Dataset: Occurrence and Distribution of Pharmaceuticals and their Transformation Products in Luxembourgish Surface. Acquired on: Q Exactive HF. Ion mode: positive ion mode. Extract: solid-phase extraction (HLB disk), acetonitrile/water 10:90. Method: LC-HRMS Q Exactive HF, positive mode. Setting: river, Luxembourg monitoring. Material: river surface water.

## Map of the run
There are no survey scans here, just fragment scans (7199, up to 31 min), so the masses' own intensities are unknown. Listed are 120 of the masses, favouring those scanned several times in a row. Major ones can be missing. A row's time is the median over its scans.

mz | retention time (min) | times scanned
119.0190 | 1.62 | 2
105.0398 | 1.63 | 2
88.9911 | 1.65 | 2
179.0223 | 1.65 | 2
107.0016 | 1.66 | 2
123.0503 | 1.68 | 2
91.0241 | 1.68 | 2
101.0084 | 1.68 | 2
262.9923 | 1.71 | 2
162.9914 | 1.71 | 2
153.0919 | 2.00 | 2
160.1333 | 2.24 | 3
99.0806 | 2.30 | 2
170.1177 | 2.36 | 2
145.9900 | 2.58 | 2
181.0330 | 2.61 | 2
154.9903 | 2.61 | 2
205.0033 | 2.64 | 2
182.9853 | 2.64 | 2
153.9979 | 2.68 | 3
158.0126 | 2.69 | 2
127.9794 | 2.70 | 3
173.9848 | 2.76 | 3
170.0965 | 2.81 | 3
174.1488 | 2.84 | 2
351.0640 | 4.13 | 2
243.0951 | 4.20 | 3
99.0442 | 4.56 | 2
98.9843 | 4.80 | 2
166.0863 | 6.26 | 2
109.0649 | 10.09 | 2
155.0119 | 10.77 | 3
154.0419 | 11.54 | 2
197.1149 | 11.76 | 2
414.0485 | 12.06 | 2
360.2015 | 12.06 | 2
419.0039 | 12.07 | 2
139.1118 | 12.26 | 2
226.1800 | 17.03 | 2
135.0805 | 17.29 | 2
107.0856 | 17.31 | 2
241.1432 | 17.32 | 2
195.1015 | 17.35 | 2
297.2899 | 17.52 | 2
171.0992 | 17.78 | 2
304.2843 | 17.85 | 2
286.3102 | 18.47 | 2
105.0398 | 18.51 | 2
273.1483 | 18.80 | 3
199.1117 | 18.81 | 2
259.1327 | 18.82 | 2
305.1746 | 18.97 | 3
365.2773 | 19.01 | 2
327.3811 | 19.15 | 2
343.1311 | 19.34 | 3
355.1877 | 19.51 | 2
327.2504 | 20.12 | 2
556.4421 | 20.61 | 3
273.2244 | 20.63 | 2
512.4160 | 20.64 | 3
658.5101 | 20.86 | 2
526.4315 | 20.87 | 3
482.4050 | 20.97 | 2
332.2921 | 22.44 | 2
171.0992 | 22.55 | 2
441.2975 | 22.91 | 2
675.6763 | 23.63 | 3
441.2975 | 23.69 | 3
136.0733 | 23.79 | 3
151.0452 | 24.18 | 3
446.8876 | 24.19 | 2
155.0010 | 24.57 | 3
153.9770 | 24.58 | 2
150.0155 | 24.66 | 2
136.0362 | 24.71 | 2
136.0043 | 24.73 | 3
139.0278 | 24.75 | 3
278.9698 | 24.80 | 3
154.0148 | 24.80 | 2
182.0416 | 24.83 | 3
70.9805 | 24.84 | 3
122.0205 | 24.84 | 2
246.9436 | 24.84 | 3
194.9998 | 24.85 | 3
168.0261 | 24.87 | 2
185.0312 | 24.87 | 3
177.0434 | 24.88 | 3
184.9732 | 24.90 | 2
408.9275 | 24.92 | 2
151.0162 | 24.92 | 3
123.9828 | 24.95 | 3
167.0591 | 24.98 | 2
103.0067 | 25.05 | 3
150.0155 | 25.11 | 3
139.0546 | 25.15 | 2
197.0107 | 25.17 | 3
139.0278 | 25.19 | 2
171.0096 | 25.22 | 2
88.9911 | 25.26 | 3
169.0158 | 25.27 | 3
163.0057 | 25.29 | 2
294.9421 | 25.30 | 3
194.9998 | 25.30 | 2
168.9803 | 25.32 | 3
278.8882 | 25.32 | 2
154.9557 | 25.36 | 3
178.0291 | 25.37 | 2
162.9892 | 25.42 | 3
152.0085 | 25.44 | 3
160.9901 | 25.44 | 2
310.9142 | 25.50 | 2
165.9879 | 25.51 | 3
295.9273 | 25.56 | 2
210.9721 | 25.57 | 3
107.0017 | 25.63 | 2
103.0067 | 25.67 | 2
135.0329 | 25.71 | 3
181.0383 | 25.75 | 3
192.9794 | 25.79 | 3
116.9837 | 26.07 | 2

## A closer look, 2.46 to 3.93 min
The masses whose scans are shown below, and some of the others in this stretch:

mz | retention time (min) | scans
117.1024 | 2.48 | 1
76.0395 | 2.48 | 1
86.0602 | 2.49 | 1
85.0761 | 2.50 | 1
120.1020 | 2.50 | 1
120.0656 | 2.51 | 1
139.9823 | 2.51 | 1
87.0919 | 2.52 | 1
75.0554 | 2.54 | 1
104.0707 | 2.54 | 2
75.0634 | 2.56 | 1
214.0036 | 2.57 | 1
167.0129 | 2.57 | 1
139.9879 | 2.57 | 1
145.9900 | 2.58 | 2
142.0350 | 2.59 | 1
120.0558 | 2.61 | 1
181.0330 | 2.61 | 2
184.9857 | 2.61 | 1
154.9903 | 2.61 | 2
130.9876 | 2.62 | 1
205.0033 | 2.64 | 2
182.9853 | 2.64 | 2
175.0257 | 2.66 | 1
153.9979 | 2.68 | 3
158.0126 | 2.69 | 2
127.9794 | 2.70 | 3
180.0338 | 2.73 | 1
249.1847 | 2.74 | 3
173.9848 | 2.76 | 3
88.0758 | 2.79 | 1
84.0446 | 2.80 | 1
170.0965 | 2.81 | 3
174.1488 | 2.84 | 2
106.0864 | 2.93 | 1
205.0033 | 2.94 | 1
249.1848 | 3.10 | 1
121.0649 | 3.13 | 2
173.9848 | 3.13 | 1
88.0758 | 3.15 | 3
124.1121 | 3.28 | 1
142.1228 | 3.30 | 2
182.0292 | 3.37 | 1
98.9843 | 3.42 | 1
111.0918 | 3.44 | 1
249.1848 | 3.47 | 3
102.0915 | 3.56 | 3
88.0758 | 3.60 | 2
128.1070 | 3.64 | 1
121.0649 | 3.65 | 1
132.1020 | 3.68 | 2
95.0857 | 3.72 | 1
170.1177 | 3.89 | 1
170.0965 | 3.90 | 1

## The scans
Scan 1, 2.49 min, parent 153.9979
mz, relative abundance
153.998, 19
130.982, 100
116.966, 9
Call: Reads as inorganic or metal-containing ion. Estimated probability 0.80.

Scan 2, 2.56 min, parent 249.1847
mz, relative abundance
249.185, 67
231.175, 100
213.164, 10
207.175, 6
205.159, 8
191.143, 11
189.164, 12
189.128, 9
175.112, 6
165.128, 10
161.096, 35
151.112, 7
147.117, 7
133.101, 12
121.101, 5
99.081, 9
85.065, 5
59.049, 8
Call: Likely formula C16H24O2 ([M+H]+, ion C16H25O2+). Estimated probability 0.80.
Annotated peaks:
249.185 = C16H25O2+ precursor
231.175 = C16H23O+ loss of H2O
213.164 = C16H21+ loss of 2 H2O
207.175 = C14H23O+ loss of C2H2O
205.159 = C14H21O+ loss of C2H4O
191.143 = C13H19O+ loss of C3H6O
189.164 = C14H21+ loss of C2H4O2
189.128 = C13H17O+ loss of C3H8O
175.112 = C12H15O+ loss of C4H10O
165.128 = C11H17O+ loss of C5H8O
161.096 = C11H13O+ loss of C5H12O
151.112 = C10H15O+ loss of C6H10O
147.117 = C11H15+
133.101 = C10H13+
121.101 = C9H13+
99.081 = C6H11O+
85.065 = C5H9O+
59.049 = C3H7O+

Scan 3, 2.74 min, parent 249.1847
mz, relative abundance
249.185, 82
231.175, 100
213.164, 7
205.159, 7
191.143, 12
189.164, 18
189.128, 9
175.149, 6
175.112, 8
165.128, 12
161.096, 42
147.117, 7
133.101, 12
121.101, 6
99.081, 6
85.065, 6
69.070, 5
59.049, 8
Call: Likely formula C16H24O2 ([M+H]+, ion C16H25O2+). Estimated probability 0.80.
Annotated peaks:
249.185 = C16H25O2+ precursor
231.175 = C16H23O+ loss of H2O
213.164 = C16H21+ loss of 2 H2O
205.159 = C14H21O+ loss of C2H4O
191.143 = C13H19O+ loss of C3H6O
189.164 = C14H21+ loss of C2H4O2
189.128 = C13H17O+ loss of C3H8O
175.149 = C13H19+ loss of C3H6O2
175.112 = C12H15O+ loss of C4H10O
165.128 = C11H17O+ loss of C5H8O
161.096 = C11H13O+ loss of C5H12O
147.117 = C11H15+
133.101 = C10H13+
121.101 = C9H13+
99.081 = C6H11O+
85.065 = C5H9O+
69.070 = C5H9+
59.049 = C3H7O+

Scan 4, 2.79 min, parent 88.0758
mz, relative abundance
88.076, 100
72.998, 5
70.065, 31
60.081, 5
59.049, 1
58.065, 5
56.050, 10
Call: Likely formula C4H9NO ([M+H]+, ion C4H10NO+). Estimated probability 0.99.
Possible structures for C4H9NO [M+H]+ (probability):
2-(1-Aziridinyl)ethanol, OCCN1CC1 (16%)
butanal oxime, CCCC=NO (3%)
N-propylformamide, CCCNC=O (3%)
not listed (78%)
Annotated peaks:
88.076 = C4H10NO+ precursor
70.065 = C4H8N+ loss of H2O
60.081 = C3H10N+ loss of CO
59.049 = C3H7O+ loss of CH3N
58.065 = C3H8N+ loss of CH2O
56.050 = C3H6N+ loss of CH4O

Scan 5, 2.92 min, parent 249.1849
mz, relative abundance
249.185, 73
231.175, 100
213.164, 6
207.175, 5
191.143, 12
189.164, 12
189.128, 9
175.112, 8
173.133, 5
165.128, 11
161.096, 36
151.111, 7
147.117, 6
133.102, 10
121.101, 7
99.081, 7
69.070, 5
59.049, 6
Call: Likely formula C16H24O2 ([M+H]+, ion C16H25O2+). Estimated probability 0.80.
Annotated peaks:
249.185 = C16H25O2+ precursor
231.175 = C16H23O+ loss of H2O
213.164 = C16H21+ loss of 2 H2O
207.175 = C14H23O+ loss of C2H2O
191.143 = C13H19O+ loss of C3H6O
189.164 = C14H21+ loss of C2H4O2
189.128 = C13H17O+ loss of C3H8O
175.112 = C12H15O+ loss of C4H10O
173.133 = C13H17+ loss of C3H8O2
165.128 = C11H17O+ loss of C5H8O
161.096 = C11H13O+ loss of C5H12O
151.111 = C10H15O+ loss of C6H10O
147.117 = C11H15+
133.102 = C10H13+
121.101 = C9H13+
99.081 = C6H11O+
69.070 = C5H9+
59.049 = C3H7O+

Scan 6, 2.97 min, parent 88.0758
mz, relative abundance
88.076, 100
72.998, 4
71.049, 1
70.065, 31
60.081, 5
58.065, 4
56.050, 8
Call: Ion formula C4H10NO+; adduct and structure open. Estimated probability 1.00.
Annotated peaks:
88.076 = C4H10NO+ precursor
71.049 = C4H7O+ loss of NH3
70.065 = C4H8N+ loss of H2O
60.081 = C3H10N+ loss of CO
58.065 = C3H8N+ loss of CH2O
56.050 = C3H6N+ loss of CH4O

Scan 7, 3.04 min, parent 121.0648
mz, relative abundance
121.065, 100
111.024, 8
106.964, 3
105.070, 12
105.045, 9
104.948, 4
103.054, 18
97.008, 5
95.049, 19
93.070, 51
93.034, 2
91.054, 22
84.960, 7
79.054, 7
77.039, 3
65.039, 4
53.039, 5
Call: Ion formula C8H9O+; adduct and structure open. Estimated probability 1.00.
Annotated peaks:
121.065 = C8H9O+ precursor
103.054 = C8H7+ loss of H2O
95.049 = C6H7O+ loss of C2H2
93.070 = C7H9+ loss of CO
93.034 = C6H5O+ loss of C2H4
91.054 = C7H7+ loss of CH2O
79.054 = C6H7+ loss of C2H2O
77.039 = C6H5+ loss of C2H4O
65.039 = C5H5+ loss of C3H4O
53.039 = C4H5+ loss of C4H4O

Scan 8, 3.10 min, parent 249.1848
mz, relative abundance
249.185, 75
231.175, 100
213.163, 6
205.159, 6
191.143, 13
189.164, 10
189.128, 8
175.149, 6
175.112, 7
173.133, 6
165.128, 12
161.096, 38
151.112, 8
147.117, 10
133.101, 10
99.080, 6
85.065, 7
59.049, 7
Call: Likely formula C16H24O2 ([M+H]+, ion C16H25O2+). Estimated probability 0.80.
Annotated peaks:
249.185 = C16H25O2+ precursor
231.175 = C16H23O+ loss of H2O
213.163 = C16H21+ loss of 2 H2O
205.159 = C14H21O+ loss of C2H4O
191.143 = C13H19O+ loss of C3H6O
189.164 = C14H21+ loss of C2H4O2
189.128 = C13H17O+ loss of C3H8O
175.149 = C13H19+ loss of C3H6O2
175.112 = C12H15O+ loss of C4H10O
173.133 = C13H17+ loss of C3H8O2
165.128 = C11H17O+ loss of C5H8O
161.096 = C11H13O+ loss of C5H12O
151.112 = C10H15O+ loss of C6H10O
147.117 = C11H15+
133.101 = C10H13+
99.080 = C6H11O+
85.065 = C5H9O+
59.049 = C3H7O+

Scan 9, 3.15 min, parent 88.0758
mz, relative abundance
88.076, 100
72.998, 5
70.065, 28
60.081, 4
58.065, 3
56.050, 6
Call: Ion formula C4H10NO+; adduct and structure open. Estimated probability 1.00.
Annotated peaks:
88.076 = C4H10NO+ precursor
70.065 = C4H8N+ loss of H2O
60.081 = C3H10N+ loss of CO
58.065 = C3H8N+ loss of CH2O
56.050 = C3H6N+ loss of CH4O

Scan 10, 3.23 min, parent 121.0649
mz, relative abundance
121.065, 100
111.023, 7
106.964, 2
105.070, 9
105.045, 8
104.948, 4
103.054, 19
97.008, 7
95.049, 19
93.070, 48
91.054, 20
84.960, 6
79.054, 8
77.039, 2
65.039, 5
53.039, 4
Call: Ion formula C8H9O+; adduct and structure open. Estimated probability 1.00.
Annotated peaks:
121.065 = C8H9O+ precursor
103.054 = C8H7+ loss of H2O
95.049 = C6H7O+ loss of C2H2
93.070 = C7H9+ loss of CO
91.054 = C7H7+ loss of CH2O
79.054 = C6H7+ loss of C2H2O
77.039 = C6H5+ loss of C2H4O
65.039 = C5H5+ loss of C3H4O
53.039 = C4H5+ loss of C4H4O

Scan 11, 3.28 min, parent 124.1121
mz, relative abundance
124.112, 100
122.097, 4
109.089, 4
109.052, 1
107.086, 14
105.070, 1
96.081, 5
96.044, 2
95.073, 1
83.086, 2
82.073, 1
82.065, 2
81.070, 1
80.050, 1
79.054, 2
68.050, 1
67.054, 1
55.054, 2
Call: Ion formula C8H14N+; adduct and structure open. Estimated probability 1.00.
Annotated peaks:
124.112 = C8H14N+ precursor
107.086 = C8H11+ loss of NH3
96.081 = C6H10N+ loss of C2H4
83.086 = C6H11+ loss of C2H3N
82.065 = C5H8N+ loss of C3H6
81.070 = C6H9+ loss of C2H5N
80.050 = C5H6N+ loss of C3H8
79.054 = C6H7+ loss of C2H7N
68.050 = C4H6N+ loss of C4H8
67.054 = C5H7+ loss of C3H7N
55.054 = C4H7+ loss of C4H7N

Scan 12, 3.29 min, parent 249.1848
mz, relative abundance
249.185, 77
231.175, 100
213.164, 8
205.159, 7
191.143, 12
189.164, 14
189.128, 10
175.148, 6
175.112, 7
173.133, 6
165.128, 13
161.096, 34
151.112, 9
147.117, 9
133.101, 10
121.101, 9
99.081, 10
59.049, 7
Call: Likely formula C16H24O2 ([M+H]+, ion C16H25O2+). Estimated probability 0.80.
Annotated peaks:
249.185 = C16H25O2+ precursor
231.175 = C16H23O+ loss of H2O
213.164 = C16H21+ loss of 2 H2O
205.159 = C14H21O+ loss of C2H4O
191.143 = C13H19O+ loss of C3H6O
189.164 = C14H21+ loss of C2H4O2
189.128 = C13H17O+ loss of C3H8O
175.148 = C13H19+ loss of C3H6O2
175.112 = C12H15O+ loss of C4H10O
173.133 = C13H17+ loss of C3H8O2
165.128 = C11H17O+ loss of C5H8O
161.096 = C11H13O+ loss of C5H12O
151.112 = C10H15O+ loss of C6H10O
147.117 = C11H15+
133.101 = C10H13+
121.101 = C9H13+
99.081 = C6H11O+
59.049 = C3H7O+

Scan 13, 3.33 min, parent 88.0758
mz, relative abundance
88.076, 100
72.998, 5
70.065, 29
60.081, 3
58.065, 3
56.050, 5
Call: Ion formula C4H10NO+; adduct and structure open. Estimated probability 1.00.
Annotated peaks:
88.076 = C4H10NO+ precursor
70.065 = C4H8N+ loss of H2O
60.081 = C3H10N+ loss of CO
58.065 = C3H8N+ loss of CH2O
56.050 = C3H6N+ loss of CH4O

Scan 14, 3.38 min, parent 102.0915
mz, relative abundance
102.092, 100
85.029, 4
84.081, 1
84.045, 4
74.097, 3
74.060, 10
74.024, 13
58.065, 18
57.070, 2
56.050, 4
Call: Ion formula C5H12NO+; adduct and structure open. Estimated probability 1.00.
Annotated peaks:
102.092 = C5H12NO+ precursor
84.081 = C5H10N+ loss of H2O
74.097 = C4H12N+ loss of CO
74.060 = C3H8NO+ loss of C2H4
58.065 = C3H8N+ loss of C2H4O
57.070 = C4H9+ loss of CH3NO
56.050 = C3H6N+ loss of C2H6O

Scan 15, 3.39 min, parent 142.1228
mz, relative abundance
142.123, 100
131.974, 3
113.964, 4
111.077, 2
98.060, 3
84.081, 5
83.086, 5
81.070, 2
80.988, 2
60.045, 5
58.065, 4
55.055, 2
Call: Likely formula C8H15NO ([M+H]+, ion C8H16NO+). Estimated probability 0.92.
Possible structures for C8H15NO [M+H]+ (probability):
N-Cyclohexylacetamide, CC(=O)NC1CCCCC1 (20%)
1,3-dimethylazepan-2-one, CC1CCCCN(C)C1=O (3%)
not listed (77%)
Annotated peaks:
142.123 = C8H16NO+ precursor
98.060 = C5H8NO+ loss of C3H8
84.081 = C5H10N+ loss of C3H6O
83.086 = C6H11+ loss of C2H5NO
81.070 = C6H9+ loss of C2H7NO
60.045 = C2H6NO+ loss of C6H10
58.065 = C3H8N+ loss of C5H8O
55.055 = C4H7+ loss of C4H9NO

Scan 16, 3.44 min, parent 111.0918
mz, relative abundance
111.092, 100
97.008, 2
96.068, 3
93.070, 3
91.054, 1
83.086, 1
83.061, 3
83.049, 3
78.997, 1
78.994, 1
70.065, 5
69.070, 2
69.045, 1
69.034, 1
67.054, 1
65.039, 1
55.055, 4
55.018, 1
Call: Ion formula C6H11N2+; adduct and structure open. Estimated probability 1.00.
Annotated peaks:
111.092 = C6H11N2+ precursor
83.061 = C4H7N2+ loss of C2H4
70.065 = C4H8N+ loss of C2H3N
69.070 = C5H9+ loss of CH2N2
69.045 = C3H5N2+ loss of C3H6
67.054 = C5H7+ loss of CH4N2
65.039 = C5H5+ loss of CH6N2
55.055 = C4H7+ loss of C2H4N2

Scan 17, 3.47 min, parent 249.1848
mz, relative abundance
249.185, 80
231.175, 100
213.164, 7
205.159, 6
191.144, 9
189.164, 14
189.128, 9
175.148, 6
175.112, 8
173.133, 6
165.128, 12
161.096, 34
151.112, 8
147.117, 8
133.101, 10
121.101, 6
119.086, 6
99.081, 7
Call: Likely formula C16H24O2 ([M+H]+, ion C16H25O2+). Estimated probability 0.80.
Annotated peaks:
249.185 = C16H25O2+ precursor
231.175 = C16H23O+ loss of H2O
213.164 = C16H21+ loss of 2 H2O
205.159 = C14H21O+ loss of C2H4O
191.144 = C13H19O+ loss of C3H6O
189.164 = C14H21+ loss of C2H4O2
189.128 = C13H17O+ loss of C3H8O
175.148 = C13H19+ loss of C3H6O2
175.112 = C12H15O+ loss of C4H10O
173.133 = C13H17+ loss of C3H8O2
165.128 = C11H17O+ loss of C5H8O
161.096 = C11H13O+ loss of C5H12O
151.112 = C10H15O+ loss of C6H10O
147.117 = C11H15+
133.101 = C10H13+
121.101 = C9H13+
119.086 = C9H11+
99.081 = C6H11O+

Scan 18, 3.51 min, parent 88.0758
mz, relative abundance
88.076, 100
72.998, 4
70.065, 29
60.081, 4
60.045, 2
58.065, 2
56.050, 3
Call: Ion formula C4H10NO+; adduct and structure open. Estimated probability 1.00.
Annotated peaks:
88.076 = C4H10NO+ precursor
70.065 = C4H8N+ loss of H2O
60.081 = C3H10N+ loss of CO
60.045 = C2H6NO+ loss of C2H4
58.065 = C3H8N+ loss of CH2O
56.050 = C3H6N+ loss of CH4O

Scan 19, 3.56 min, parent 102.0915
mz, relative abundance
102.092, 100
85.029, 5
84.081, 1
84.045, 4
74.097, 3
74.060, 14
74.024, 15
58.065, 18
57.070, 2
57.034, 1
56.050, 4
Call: Ion formula C5H12NO+; adduct and structure open. Estimated probability 1.00.
Annotated peaks:
102.092 = C5H12NO+ precursor
84.081 = C5H10N+ loss of H2O
74.097 = C4H12N+ loss of CO
74.060 = C3H8NO+ loss of C2H4
58.065 = C3H8N+ loss of C2H4O
57.070 = C4H9+ loss of CH3NO
57.034 = C3H5O+ loss of C2H7N
56.050 = C3H6N+ loss of C2H6O

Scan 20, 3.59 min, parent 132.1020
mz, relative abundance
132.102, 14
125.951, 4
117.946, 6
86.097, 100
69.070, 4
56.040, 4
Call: Likely formula C6H13NO2 ([M+H]+, ion C6H14NO2+). Estimated probability 0.98. Class: Carboxylic acids and derivatives.
Possible structures for C6H13NO2 [M+H]+ (probability):
Leucine, CC(C)CC(N)C(=O)O (36%)
Norleucine, CCCCC(N)C(=O)O (15%)
Isoleucine, CCC(C)C(N)C(=O)O (4%)
not listed (45%)
Annotated peaks:
132.102 = C6H14NO2+ precursor
86.097 = C5H12N+ loss of CH2O2
69.070 = C5H9+ loss of CH5NO2

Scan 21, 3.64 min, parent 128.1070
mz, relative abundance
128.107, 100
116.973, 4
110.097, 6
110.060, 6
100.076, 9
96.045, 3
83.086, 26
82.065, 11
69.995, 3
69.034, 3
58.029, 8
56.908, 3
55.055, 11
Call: Ion formula C7H14NO+; adduct and structure open. Estimated probability 1.00.
Annotated peaks:
128.107 = C7H14NO+ precursor
110.097 = C7H12N+ loss of H2O
100.076 = C5H10NO+ loss of C2H4
83.086 = C6H11+ loss of CH3NO
82.065 = C5H8N+ loss of C2H6O
69.034 = C4H5O+ loss of C3H9N
58.029 = C2H4NO+ loss of C5H10
55.055 = C4H7+ loss of C3H7NO

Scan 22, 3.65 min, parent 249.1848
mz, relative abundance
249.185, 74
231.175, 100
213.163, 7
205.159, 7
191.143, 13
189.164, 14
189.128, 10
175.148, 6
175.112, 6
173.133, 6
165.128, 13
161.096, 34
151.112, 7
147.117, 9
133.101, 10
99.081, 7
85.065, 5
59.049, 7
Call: Likely formula C16H24O2 ([M+H]+, ion C16H25O2+). Estimated probability 0.80.
Annotated peaks:
249.185 = C16H25O2+ precursor
231.175 = C16H23O+ loss of H2O
213.163 = C16H21+ loss of 2 H2O
205.159 = C14H21O+ loss of C2H4O
191.143 = C13H19O+ loss of C3H6O
189.164 = C14H21+ loss of C2H4O2
189.128 = C13H17O+ loss of C3H8O
175.148 = C13H19+ loss of C3H6O2
175.112 = C12H15O+ loss of C4H10O
173.133 = C13H17+ loss of C3H8O2
165.128 = C11H17O+ loss of C5H8O
161.096 = C11H13O+ loss of C5H12O
151.112 = C10H15O+ loss of C6H10O
147.117 = C11H15+
133.101 = C10H13+
99.081 = C6H11O+
85.065 = C5H9O+
59.049 = C3H7O+

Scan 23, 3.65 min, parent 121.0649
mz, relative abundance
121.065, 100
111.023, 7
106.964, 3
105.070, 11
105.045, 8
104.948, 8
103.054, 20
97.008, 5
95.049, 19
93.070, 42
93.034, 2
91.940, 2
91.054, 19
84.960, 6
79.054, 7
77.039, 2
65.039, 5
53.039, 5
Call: Ion formula C8H9O+; adduct and structure open. Estimated probability 1.00.
Annotated peaks:
121.065 = C8H9O+ precursor
103.054 = C8H7+ loss of H2O
95.049 = C6H7O+ loss of C2H2
93.070 = C7H9+ loss of CO
93.034 = C6H5O+ loss of C2H4
91.054 = C7H7+ loss of CH2O
79.054 = C6H7+ loss of C2H2O
77.039 = C6H5+ loss of C2H4O
65.039 = C5H5+ loss of C3H4O
53.039 = C4H5+ loss of C4H4O

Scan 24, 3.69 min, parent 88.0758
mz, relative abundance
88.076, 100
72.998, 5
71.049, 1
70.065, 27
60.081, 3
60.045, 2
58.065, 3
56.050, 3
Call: Ion formula C4H10NO+; adduct and structure open. Estimated probability 1.00.
Annotated peaks:
88.076 = C4H10NO+ precursor
71.049 = C4H7O+ loss of NH3
70.065 = C4H8N+ loss of H2O
60.081 = C3H10N+ loss of CO
60.045 = C2H6NO+ loss of C2H4
58.065 = C3H8N+ loss of CH2O
56.050 = C3H6N+ loss of CH4O

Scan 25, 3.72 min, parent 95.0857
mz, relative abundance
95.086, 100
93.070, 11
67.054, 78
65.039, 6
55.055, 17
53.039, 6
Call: Ion formula C7H11+; adduct and structure open. Estimated probability 1.00.
Possible structures for C7H12O [M+H-H2O]+ (probability):
2E,4Z-Heptadien-1-ol, CCC=CC=CCO (11%)
not listed (89%)
Annotated peaks:
95.086 = C7H11+ precursor
67.054 = C5H7+ loss of C2H4
65.039 = C5H5+ loss of C2H6
55.055 = C4H7+ loss of C3H4
53.039 = C4H5+ loss of C3H6

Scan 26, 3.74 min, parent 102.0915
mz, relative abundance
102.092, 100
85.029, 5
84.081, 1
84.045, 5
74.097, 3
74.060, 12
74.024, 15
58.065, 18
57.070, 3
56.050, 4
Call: Ion formula C5H12NO+; adduct and structure open. Estimated probability 1.00.
Annotated peaks:
102.092 = C5H12NO+ precursor
84.081 = C5H10N+ loss of H2O
74.097 = C4H12N+ loss of CO
74.060 = C3H8NO+ loss of C2H4
58.065 = C3H8N+ loss of C2H4O
57.070 = C4H9+ loss of CH3NO
56.050 = C3H6N+ loss of C2H6O

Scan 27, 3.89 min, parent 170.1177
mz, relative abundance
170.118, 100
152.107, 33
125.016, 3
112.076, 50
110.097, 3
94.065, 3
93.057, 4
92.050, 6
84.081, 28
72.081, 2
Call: Likely formula C9H15NO2 ([M+H]+, ion C9H16NO2+). Estimated probability 0.85.
Annotated peaks:
170.118 = C9H16NO2+ precursor
152.107 = C9H14NO+ loss of H2O
112.076 = C6H10NO+ loss of C3H6O
110.097 = C7H12N+ loss of C2H4O2
94.065 = C6H8N+ loss of C3H8O2
92.050 = C6H6N+
84.081 = C5H10N+ loss of C4H6O2
72.081 = C4H10N+ loss of C5H6O2

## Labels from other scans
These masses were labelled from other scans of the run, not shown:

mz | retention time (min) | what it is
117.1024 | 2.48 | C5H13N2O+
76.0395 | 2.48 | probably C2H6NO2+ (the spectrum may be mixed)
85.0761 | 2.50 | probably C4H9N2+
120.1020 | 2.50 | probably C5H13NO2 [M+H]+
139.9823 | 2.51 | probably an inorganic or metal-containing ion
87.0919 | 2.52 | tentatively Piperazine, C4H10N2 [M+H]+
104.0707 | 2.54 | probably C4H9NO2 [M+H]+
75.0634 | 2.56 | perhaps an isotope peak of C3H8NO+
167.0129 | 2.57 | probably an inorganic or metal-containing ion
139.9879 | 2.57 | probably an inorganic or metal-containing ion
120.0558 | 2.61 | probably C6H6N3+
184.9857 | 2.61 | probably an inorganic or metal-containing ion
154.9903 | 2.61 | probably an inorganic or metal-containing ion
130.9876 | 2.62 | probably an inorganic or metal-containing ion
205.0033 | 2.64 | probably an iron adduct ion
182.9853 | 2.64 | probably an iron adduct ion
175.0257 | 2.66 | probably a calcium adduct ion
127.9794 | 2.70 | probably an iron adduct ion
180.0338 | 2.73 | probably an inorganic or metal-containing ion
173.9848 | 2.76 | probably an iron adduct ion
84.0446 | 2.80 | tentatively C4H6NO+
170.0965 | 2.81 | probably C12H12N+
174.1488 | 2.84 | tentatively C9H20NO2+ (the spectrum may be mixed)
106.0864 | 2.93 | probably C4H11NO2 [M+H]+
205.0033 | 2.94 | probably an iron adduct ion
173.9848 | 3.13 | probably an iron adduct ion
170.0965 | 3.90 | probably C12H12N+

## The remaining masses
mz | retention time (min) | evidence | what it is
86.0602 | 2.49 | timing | probably [M+H-H2O]+ of the molecule that gives 104.0707 (C4H9NO2)
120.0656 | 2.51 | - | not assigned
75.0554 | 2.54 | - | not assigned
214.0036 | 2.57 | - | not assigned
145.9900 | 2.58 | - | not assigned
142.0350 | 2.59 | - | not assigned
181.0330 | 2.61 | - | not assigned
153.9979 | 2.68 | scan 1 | probably an inorganic or metal-containing ion
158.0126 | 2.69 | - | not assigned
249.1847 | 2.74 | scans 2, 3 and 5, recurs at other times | probably C16H24O2 [M+H]+ (perhaps background, or a peak's tail)
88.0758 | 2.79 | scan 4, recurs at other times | probably C4H9NO [M+H]+ (perhaps background, or a peak's tail)
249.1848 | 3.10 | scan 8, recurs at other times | probably C16H24O2 [M+H]+ (perhaps background, or a peak's tail)
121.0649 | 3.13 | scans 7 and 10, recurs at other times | C8H9O+ (perhaps background, or a peak's tail)
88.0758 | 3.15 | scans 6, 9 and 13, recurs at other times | C4H10NO+ (perhaps background, or a peak's tail)
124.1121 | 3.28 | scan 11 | C8H14N+
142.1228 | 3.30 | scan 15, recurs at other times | probably C8H15NO [M+H]+ (perhaps background, or a peak's tail)
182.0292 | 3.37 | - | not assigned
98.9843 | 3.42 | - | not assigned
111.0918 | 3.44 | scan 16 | C6H11N2+
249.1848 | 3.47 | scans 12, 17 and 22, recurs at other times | probably C16H24O2 [M+H]+ (perhaps background, or a peak's tail)
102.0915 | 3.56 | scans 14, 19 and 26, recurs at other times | C5H12NO+ (perhaps background, or a peak's tail)
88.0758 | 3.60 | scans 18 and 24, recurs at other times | C4H10NO+ (perhaps background, or a peak's tail)
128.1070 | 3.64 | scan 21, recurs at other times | C7H14NO+ (perhaps background, or a peak's tail)
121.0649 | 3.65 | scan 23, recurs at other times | C8H9O+ (perhaps background, or a peak's tail)
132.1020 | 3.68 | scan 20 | probably C6H13NO2 [M+H]+
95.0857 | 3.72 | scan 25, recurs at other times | C7H11+ (perhaps background, or a peak's tail)
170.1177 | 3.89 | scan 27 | probably C9H15NO2 [M+H]+

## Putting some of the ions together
- At 2.54 min, 2 masses probably come from one molecule, C4H9NO2: 104.0707 [M+H]+ and 86.0602 [M+H-H2O]+.